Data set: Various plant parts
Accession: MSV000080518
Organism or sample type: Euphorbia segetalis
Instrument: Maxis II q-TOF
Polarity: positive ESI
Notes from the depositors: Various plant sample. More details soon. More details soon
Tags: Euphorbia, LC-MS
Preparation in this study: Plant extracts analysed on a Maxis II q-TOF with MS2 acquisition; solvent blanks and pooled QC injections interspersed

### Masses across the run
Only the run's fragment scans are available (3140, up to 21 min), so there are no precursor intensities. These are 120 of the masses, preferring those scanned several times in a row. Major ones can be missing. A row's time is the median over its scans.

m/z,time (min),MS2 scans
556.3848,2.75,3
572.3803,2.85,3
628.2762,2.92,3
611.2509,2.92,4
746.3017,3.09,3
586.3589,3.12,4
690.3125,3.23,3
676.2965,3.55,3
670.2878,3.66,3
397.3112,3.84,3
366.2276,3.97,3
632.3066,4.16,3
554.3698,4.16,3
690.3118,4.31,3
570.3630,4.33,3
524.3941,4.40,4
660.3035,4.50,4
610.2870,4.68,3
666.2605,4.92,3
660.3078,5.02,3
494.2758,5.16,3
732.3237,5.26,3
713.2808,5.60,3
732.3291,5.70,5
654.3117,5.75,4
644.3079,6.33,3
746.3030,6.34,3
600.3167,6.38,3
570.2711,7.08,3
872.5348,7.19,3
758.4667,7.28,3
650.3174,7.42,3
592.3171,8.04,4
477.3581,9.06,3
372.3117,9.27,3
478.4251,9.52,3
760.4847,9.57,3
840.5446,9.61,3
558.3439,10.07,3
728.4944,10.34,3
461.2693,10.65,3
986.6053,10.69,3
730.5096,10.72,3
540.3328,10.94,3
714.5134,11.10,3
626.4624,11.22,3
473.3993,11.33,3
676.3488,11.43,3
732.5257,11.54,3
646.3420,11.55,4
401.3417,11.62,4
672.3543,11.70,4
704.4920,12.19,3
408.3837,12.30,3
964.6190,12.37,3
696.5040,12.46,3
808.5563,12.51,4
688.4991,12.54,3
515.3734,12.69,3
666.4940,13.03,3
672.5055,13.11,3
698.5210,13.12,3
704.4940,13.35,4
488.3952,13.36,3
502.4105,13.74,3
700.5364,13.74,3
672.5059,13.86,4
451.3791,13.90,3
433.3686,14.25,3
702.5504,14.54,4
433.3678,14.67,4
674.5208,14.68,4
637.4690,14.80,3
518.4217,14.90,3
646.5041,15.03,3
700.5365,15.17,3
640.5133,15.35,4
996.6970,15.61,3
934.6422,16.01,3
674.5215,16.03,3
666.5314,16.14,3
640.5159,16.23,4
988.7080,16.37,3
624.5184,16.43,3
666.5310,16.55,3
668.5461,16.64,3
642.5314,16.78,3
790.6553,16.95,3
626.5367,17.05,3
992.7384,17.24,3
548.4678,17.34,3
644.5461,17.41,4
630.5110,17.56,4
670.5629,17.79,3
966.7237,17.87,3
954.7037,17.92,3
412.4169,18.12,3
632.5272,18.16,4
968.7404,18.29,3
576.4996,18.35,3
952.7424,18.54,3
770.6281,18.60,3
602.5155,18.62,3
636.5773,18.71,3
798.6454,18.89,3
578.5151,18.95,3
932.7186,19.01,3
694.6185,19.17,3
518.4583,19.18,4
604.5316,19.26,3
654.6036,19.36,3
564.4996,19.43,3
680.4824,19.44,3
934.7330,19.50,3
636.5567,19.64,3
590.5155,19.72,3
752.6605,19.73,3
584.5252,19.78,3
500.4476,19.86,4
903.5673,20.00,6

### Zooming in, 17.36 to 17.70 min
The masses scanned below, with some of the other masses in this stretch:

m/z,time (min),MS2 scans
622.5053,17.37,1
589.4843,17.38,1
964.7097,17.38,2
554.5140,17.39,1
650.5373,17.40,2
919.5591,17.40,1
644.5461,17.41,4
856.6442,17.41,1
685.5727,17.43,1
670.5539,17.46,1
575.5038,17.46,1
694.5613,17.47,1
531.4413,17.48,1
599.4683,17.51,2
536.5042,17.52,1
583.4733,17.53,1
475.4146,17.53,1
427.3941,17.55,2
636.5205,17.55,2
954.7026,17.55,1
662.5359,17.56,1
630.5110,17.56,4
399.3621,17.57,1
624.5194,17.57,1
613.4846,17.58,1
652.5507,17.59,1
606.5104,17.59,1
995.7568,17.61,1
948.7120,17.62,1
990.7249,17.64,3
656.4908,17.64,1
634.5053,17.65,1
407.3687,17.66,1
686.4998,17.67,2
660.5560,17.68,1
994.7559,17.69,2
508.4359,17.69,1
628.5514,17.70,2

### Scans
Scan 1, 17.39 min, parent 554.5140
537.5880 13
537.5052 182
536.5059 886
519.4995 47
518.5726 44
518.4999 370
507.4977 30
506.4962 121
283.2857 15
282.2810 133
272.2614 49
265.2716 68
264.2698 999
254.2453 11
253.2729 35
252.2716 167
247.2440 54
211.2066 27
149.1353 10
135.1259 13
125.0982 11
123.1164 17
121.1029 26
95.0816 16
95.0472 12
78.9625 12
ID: The ion is C34H68NO4+. A better scan would help confirm this.

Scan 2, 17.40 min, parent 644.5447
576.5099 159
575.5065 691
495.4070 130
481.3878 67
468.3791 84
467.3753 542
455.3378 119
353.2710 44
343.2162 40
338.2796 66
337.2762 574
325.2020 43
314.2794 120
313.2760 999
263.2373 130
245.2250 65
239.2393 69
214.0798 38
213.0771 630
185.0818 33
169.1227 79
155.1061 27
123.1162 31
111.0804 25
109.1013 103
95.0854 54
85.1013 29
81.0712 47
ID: Tentative composition C37H74NO7+.

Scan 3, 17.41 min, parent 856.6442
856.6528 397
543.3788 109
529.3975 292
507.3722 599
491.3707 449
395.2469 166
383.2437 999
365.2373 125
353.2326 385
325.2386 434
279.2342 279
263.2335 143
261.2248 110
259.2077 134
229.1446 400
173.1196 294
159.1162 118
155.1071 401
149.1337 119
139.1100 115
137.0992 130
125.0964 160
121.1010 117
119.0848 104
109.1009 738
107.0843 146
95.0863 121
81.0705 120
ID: Fragments with one fitting formula: 159.1162 C12H15+, 155.1071 C9H15O2+, 125.0964 C8H13O+, 119.0848 C9H11+, 109.1009 C8H13+.

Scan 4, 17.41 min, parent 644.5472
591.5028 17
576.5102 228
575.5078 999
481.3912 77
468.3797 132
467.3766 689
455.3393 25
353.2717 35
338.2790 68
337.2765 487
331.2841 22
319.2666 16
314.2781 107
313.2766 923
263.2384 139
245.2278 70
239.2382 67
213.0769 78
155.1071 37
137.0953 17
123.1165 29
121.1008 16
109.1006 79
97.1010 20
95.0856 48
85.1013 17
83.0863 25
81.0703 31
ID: Tentative composition C37H74NO7+.
Fragment ions:
95.0856 = C7H11+
109.1006 = C8H13+
313.2766 = C22H35N+•
337.2765 = C24H35N+•

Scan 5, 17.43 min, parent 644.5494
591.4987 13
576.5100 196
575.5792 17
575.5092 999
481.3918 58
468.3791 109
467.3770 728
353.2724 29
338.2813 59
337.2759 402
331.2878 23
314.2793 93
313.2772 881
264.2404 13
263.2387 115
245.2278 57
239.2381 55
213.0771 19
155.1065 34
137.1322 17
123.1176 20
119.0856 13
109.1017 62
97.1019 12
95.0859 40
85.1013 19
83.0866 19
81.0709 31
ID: Tentative composition C37H74NO7+.

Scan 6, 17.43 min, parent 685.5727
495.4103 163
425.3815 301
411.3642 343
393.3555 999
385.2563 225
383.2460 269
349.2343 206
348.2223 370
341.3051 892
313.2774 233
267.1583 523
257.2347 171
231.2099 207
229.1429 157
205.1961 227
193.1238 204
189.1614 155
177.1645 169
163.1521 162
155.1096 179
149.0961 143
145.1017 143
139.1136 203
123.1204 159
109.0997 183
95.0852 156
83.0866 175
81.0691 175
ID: Tentative composition C39H77N2O7+. Another ion of the same compound would help confirm this.

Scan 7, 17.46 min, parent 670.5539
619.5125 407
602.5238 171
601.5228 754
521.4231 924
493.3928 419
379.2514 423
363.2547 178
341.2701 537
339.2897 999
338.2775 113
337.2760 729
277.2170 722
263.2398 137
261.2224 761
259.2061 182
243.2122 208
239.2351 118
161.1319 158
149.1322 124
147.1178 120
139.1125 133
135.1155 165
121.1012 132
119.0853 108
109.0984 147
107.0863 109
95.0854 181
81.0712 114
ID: Tentative composition C39H74NO7+. What was isolated is the M+2 isotope of that ion.

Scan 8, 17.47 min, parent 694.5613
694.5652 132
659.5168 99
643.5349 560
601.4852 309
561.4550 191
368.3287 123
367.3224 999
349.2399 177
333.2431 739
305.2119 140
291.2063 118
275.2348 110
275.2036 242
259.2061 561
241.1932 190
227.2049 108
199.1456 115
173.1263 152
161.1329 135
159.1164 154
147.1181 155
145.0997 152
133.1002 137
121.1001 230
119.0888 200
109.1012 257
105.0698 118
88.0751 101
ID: Fragments with one fitting formula: 159.1164 C12H15+, 109.1012 C8H13+, 105.0698 C8H9+, 88.0751 C4H10NO+.

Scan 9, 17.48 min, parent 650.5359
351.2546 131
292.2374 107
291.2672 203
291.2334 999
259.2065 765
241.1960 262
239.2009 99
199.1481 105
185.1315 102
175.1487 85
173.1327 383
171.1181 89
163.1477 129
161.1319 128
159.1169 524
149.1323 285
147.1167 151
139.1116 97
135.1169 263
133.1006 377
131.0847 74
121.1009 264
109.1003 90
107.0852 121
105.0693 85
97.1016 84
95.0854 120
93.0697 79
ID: Likely formula C39H68O6 ([M+NH4]+, ion C39H72NO6+).
Fragment ions:
93.0697 = C7H9+
95.0854 = C7H11+
97.1016 = C7H13+
105.0693 = C8H9+
107.0852 = C8H11+
109.1003 = C8H13+
131.0847 = C10H11+
135.1169 = C10H15+
139.1116 = C9H15O+
147.1167 = C11H15+
149.1323 = C11H17+
159.1169 = C12H15+
161.1319 = C12H17+
163.1477 = C12H19+
173.1327 = C13H17+
175.1487 = C13H19+
185.1315 = C14H17+
199.1481 = C15H19+
239.2009 = C15H27O2+
291.2672 = C20H35O+
351.2546 = C24H33NO+•

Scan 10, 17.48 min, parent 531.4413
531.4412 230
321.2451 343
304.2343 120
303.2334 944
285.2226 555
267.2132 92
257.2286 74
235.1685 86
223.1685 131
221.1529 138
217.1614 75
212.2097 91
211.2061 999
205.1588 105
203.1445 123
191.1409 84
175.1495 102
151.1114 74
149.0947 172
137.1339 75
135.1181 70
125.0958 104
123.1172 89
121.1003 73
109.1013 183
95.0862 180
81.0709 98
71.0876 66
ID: The ion is C34H59O4+.

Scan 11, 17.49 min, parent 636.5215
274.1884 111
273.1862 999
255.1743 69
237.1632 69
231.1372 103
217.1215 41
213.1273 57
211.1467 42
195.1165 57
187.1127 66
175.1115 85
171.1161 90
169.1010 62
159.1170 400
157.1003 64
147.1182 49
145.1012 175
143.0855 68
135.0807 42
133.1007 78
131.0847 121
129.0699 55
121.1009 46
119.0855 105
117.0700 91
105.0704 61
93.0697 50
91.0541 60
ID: Likely formula C38H66O6 ([M+NH4]+, ion C38H70NO6+).

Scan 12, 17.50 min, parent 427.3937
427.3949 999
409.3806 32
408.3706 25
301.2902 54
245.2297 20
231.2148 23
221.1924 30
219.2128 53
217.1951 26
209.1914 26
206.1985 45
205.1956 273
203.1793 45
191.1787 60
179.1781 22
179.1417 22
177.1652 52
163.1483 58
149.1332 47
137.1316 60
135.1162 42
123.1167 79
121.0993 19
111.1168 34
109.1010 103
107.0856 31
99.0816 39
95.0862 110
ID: Likely formula C30H50O ([M+H]+, ion C30H51O+).
Fragment ions:
95.0862 = C7H11+
107.0856 = C8H11+
109.1010 = C8H13+
111.1168 = C8H15+
123.1167 = C9H15+
135.1162 = C10H15+
137.1316 = C10H17+
163.1483 = C12H19+
179.1417 = C12H19O+
179.1781 = C13H23+
191.1787 = C14H23+
203.1793 = C15H23+
217.1951 = C16H25+
409.3806 = C30H49+ (loss of H2O)
427.3949 = precursor

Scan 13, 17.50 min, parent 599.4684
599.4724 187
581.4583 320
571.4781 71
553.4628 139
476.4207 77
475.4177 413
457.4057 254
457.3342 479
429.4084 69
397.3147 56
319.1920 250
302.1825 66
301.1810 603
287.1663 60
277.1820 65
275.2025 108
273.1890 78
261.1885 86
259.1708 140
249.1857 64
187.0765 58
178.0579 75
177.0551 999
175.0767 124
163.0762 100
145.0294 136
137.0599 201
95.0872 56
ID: Tentative composition C38H63O5+. A better scan would help confirm this.

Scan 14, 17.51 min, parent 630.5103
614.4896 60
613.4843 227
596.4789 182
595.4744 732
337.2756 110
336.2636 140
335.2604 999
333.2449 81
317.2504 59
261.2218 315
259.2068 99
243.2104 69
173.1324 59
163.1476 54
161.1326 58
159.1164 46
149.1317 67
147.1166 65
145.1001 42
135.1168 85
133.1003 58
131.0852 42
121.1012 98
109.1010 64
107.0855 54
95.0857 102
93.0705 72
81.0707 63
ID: The ion is C39H68NO5+.
Fragment ions:
81.0707 = C6H9+
93.0705 = C7H9+
95.0857 = C7H11+
107.0855 = C8H11+
109.1010 = C8H13+
131.0852 = C10H11+
135.1168 = C10H15+
145.1001 = C11H13+
147.1166 = C11H15+
149.1317 = C11H17+
159.1164 = C12H15+
161.1326 = C12H17+
163.1476 = C12H19+
173.1324 = C13H17+
243.2104 = C18H27+
261.2218 = C18H29O+
335.2604 = C24H33N+•
337.2756 = C24H35N+•

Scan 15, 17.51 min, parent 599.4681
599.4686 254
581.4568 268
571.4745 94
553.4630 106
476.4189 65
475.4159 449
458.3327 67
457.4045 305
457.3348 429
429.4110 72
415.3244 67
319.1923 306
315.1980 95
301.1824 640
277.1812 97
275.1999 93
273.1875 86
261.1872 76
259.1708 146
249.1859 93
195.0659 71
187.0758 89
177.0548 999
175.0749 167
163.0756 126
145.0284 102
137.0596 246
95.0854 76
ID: The ion is C38H63O5+. A better scan would help confirm this.
Fragment ions:
95.0854 = C7H11+
137.0596 = C8H9O2+
145.0284 = C9H5O2+
163.0756 = C10H11O2+
175.0749 = C11H11O2+
177.0548 = C10H9O3+
187.0758 = C12H11O2+
275.1999 = C18H27O2+
457.4045 = C31H53O2+ (loss of C7H10O3)
581.4568 = C38H61O4+ (loss of H2O)
599.4686 = precursor

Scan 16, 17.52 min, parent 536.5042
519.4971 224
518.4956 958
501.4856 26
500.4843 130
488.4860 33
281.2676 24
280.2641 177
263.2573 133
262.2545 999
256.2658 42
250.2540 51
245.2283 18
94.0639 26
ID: The ion is C34H66NO3+. A better scan would help confirm this.

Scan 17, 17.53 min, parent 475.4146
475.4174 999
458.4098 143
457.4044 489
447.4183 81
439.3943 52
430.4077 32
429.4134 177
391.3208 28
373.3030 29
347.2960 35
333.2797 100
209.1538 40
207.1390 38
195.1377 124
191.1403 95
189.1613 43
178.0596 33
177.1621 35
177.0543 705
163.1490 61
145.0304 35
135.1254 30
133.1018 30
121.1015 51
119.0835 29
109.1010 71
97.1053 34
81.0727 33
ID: Mass differences fit CO to 447.4183. Fragments with one fitting formula: 109.1010 C8H13+.

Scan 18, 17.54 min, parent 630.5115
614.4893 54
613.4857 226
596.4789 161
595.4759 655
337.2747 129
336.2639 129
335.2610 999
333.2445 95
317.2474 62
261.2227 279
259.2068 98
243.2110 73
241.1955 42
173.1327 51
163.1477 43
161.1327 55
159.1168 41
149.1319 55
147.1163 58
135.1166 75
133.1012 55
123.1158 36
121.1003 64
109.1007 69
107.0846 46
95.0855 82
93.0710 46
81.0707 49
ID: The ion is C39H68NO5+.

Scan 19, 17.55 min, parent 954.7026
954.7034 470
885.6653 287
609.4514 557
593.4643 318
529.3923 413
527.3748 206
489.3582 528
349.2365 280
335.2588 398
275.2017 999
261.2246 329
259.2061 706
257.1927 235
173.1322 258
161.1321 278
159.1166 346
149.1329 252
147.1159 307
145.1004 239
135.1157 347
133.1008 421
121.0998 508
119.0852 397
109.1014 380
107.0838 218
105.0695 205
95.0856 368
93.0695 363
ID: Fragments with one fitting formula: 173.1322 C13H17+, 161.1321 C12H17+, 159.1166 C12H15+, 149.1329 C11H17+, 147.1159 C11H15+, 145.1004 C11H13+, 119.0852 C9H11+, 109.1014 C8H13+, 105.0695 C8H9+, 95.0856 C7H11+, 93.0695 C7H9+.

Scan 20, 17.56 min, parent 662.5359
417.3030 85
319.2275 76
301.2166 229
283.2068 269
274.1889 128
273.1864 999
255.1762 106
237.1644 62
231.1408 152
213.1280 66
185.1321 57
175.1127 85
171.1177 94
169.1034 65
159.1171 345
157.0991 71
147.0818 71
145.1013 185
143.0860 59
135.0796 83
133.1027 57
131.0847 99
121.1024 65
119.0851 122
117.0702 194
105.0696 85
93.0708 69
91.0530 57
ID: Fragments with one fitting formula: 159.1171 C12H15+, 145.1013 C11H13+, 131.0847 C10H11+, 119.0851 C9H11+, 117.0702 C9H9+, 105.0696 C8H9+.

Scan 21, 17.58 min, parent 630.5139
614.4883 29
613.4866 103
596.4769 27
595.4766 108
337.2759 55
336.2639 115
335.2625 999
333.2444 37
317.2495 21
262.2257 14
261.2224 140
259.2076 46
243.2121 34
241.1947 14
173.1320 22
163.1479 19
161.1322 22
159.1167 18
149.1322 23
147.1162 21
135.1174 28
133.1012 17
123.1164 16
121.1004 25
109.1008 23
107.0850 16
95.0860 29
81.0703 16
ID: Mass differences fit NH3 to 613.4866, H2O + NH3 to 595.4766.

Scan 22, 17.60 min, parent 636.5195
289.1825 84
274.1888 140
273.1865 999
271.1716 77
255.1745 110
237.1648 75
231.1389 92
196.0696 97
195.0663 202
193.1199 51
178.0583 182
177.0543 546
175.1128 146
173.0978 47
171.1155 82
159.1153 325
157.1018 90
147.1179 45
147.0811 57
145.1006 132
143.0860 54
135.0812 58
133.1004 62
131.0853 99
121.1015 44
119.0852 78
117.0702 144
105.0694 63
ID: Fragments with one fitting formula: 145.1006 C11H13+, 131.0853 C10H11+, 119.0852 C9H11+, 117.0702 C9H9+, 105.0694 C8H9+.

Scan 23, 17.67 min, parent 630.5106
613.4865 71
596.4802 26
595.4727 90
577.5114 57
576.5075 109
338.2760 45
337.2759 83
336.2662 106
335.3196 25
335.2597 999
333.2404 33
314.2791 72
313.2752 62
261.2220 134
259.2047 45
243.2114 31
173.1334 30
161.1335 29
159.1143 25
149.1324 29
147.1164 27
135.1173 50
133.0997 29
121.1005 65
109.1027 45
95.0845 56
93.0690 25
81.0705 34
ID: The ion is C39H68NO5+.
Fragment ions:
95.0845 = C7H11+
135.1173 = C10H15+
259.2047 = C18H27O+
335.2597 = C24H33N+•
336.2662 = C24H34N+
576.5075 = C37H68O4+•
595.4727 = C39H63O4+ (loss of H2O + NH3)

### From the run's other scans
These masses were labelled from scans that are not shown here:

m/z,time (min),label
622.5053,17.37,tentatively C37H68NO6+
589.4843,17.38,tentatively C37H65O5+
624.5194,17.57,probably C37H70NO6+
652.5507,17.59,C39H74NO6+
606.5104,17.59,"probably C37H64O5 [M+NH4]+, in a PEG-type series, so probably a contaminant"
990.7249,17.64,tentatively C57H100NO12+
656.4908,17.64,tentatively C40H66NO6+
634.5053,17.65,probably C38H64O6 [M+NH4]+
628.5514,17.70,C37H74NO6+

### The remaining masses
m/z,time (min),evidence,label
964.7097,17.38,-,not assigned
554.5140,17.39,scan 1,probably C34H68NO4+
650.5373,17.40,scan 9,"probably C39H68O6 [M+NH4]+, in a PEG-type series, so probably a contaminant"
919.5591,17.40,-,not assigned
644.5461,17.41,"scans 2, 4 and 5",tentatively C37H74NO7+
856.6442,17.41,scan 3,not assigned
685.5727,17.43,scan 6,tentatively C39H77N2O7+
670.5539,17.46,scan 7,perhaps an isotope peak of C39H74NO7+
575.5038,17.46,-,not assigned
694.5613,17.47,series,"probably an ethoxylated polymer, one of a series with steps of C2H4O"
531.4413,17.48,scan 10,probably C34H59O4+
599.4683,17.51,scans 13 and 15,tentatively C38H63O5+
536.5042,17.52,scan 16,probably C34H66NO3+
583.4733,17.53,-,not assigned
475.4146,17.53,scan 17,not assigned
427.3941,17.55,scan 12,probably C30H50O [M+H]+
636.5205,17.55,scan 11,probably C38H66O6 [M+NH4]+
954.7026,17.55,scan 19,not assigned
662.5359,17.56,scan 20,not assigned
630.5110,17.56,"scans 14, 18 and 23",C39H68NO5+
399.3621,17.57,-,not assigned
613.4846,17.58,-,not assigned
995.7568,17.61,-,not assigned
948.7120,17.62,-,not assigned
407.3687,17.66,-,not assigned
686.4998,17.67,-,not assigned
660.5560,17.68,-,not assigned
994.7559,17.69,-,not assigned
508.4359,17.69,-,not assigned